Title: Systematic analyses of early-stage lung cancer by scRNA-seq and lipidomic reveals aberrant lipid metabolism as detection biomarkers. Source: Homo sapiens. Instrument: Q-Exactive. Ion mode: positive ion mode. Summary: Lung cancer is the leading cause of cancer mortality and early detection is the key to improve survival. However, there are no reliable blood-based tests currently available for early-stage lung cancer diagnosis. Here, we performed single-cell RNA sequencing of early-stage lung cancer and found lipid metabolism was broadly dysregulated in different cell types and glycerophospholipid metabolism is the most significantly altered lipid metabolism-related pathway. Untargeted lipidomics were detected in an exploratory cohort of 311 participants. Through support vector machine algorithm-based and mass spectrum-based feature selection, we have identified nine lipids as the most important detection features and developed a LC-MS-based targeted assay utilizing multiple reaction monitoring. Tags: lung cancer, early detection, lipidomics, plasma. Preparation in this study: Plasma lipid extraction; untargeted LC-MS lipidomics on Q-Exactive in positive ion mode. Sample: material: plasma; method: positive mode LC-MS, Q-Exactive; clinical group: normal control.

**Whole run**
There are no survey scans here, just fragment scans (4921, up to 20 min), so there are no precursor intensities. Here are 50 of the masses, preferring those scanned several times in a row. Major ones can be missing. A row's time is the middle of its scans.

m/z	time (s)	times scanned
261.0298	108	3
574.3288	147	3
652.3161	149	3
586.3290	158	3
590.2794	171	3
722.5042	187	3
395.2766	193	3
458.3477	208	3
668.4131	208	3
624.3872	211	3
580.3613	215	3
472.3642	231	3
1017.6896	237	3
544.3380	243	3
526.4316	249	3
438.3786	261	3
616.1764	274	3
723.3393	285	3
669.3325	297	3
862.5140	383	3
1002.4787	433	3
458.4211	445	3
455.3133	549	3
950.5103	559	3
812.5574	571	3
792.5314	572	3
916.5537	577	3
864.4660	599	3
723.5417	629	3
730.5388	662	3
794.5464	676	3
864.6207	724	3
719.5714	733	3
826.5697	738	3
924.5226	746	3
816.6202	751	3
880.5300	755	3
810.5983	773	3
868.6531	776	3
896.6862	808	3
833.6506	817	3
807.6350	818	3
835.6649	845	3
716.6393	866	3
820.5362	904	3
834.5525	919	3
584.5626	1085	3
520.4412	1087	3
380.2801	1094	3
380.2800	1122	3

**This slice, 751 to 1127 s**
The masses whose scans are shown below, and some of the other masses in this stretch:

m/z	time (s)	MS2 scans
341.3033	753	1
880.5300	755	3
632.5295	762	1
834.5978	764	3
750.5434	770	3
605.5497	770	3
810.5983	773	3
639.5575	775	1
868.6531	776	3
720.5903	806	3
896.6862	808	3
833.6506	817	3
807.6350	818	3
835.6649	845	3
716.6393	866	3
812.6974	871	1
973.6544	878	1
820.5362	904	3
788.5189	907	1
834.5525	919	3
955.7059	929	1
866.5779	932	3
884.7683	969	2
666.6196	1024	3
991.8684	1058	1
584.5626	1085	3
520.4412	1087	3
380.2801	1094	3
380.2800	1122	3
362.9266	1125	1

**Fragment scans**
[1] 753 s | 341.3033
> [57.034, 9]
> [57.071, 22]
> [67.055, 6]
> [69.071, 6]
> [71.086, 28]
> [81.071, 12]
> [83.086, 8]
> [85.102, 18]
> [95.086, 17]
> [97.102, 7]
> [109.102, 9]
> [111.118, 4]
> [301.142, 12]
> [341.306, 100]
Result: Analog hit: MG 14:0 | [M+H-H2O]+ | delta +56.0626 | +C4H8. Ion formula C21H41O3+. Likely change: C4H8 more (longer chain).
Assigned peaks:
  341.306 = precursor
  111.118 = C8H15+
  109.102 = C8H13+
  97.102 = C7H13+
  95.086 = C7H11+
  85.102 = C6H13+
  83.086 = C6H11+
  81.071 = C6H9+
  71.086 = C5H11+
  69.071 = C5H9+
  67.055 = C5H7+
  57.071 = C4H9+
  57.034 = C3H5O+

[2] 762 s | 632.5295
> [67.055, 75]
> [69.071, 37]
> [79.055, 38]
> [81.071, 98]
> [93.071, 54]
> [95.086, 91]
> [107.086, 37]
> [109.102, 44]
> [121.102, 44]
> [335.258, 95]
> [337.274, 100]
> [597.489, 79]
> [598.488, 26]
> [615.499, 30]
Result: Composition C39H70NO5+; not identified further. (p = 1.00). Likely class: Glycerolipids.
Assigned peaks:
  615.499 = C39H67O5+
  598.488 = C38H64NO4+
  597.489 = C39H65O4+
  337.274 = C21H37O3+
  335.258 = C21H35O3+
  121.102 = C9H13+
  109.102 = C8H13+
  107.086 = C8H11+
  95.086 = C7H11+
  93.071 = C7H9+
  81.071 = C6H9+
  79.055 = C6H7+
  69.071 = C5H9+
  67.055 = C5H7+

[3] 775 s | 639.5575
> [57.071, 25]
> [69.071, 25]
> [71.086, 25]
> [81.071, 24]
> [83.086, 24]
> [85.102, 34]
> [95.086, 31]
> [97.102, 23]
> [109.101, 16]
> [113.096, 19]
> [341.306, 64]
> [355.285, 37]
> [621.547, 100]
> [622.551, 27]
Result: Composition C39H75O6+; not identified further. (p = 0.94). Likely class: Glycerolipids.
Assigned peaks:
  621.547 = C39H73O5+
  355.285 = C21H39O4+
  341.306 = C21H41O3+
  113.096 = C7H13O+
  109.101 = C8H13+
  97.102 = C7H13+
  95.086 = C7H11+
  85.102 = C6H13+
  83.086 = C6H11+
  81.071 = C6H9+
  71.086 = C5H11+
  69.071 = C5H9+
  57.071 = C4H9+

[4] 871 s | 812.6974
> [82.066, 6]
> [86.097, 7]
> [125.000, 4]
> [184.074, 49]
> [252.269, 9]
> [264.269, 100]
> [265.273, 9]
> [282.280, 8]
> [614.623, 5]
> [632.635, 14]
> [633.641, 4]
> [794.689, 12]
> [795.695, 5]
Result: HexCer 18:1;O2/24:0, C48H93NO8, [M+H]+; hexosylceramide by its class-specific fragments.
Assigned peaks:
  794.689 = C48H92NO7+
  632.635 = C42H82NO2+
  614.623 = C42H80NO+
  282.280 = C18H36NO+
  264.269 = C18H34N+
  252.269 = C17H34N+
  82.066 = C5H8N+

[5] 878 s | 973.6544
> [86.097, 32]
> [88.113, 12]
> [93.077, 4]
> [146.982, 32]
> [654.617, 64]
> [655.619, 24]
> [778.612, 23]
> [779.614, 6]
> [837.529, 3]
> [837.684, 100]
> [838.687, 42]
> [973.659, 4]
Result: Small ions: 88.113 C5H14N+, 86.097 C5H12N+.

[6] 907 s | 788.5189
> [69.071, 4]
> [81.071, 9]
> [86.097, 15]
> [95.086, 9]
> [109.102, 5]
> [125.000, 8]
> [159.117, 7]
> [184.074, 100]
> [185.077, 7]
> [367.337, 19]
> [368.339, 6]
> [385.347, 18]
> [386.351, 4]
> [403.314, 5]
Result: Precursor ion composition C45H75NO8P+; no structure assigned.
Assigned peaks:
  385.347 = C27H45O+
  367.337 = C27H43+
  184.074 = C5H15NO4P+
  159.117 = C12H15+
  125.000 = C2H6O4P+
  109.102 = C8H13+
  95.086 = C7H11+
  86.097 = C5H12N+
  81.071 = C6H9+
  69.071 = C5H9+

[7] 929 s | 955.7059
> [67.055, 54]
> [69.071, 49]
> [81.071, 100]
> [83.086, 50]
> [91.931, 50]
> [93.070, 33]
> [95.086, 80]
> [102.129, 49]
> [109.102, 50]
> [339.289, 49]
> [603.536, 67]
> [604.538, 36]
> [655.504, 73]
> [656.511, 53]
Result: Small ions: 109.102 C8H13+, 102.129 C6H16N+, 95.086 C7H11+, 93.070 C7H9+, 83.086 C6H11+, 81.071 C6H9+, 69.071 C5H9+, 67.055 C5H7+.

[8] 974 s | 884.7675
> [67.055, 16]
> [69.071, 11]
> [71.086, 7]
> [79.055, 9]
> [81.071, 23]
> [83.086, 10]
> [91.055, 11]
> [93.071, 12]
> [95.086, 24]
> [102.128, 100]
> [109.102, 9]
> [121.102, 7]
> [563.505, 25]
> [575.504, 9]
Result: Composition C56H102NO6+; not identified further. (p = 1.00). Likely class: Glycerolipids.
Assigned peaks:
  575.504 = C37H67O4+
  563.505 = C36H67O4+
  121.102 = C9H13+
  109.102 = C8H13+
  95.086 = C7H11+
  93.071 = C7H9+
  91.055 = C7H7+
  83.086 = C6H11+
  81.071 = C6H9+
  79.055 = C6H7+
  71.086 = C5H11+
  69.071 = C5H9+
  67.055 = C5H7+

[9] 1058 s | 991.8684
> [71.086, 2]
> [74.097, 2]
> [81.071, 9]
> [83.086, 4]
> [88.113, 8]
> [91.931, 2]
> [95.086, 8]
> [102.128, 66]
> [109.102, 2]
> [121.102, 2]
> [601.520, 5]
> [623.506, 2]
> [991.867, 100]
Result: Composition C63H116NaO6+; not identified further. This ion alone may not settle the call.

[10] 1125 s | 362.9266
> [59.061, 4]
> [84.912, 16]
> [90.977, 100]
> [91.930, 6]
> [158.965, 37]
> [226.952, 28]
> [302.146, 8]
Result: Reads as salt cluster ion. (p = 0.80)

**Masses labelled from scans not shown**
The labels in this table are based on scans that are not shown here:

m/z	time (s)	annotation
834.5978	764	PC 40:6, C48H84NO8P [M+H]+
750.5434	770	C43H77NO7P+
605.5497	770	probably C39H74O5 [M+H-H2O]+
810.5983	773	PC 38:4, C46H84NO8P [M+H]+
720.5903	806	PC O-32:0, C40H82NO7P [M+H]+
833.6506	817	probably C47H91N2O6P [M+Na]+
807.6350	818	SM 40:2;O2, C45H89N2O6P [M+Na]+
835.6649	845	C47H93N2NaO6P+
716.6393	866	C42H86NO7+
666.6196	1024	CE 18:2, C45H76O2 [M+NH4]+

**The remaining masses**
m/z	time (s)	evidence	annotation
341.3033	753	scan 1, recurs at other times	C21H41O3+ (perhaps background, or a peak's tail)
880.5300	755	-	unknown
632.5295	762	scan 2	C39H70NO5+
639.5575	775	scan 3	C39H75O6+
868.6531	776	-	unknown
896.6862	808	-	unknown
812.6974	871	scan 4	HexCer 18:1;O2/24:0, C48H93NO8 [M+H]+
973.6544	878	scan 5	unknown
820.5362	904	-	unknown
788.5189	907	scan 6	C45H75NO8P+
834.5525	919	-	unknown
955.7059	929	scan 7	unknown
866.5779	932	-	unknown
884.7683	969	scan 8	C56H102NO6+
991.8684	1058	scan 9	probably C63H116NaO6+
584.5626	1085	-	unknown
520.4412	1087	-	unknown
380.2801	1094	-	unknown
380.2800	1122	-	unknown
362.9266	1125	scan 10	probably a salt cluster ion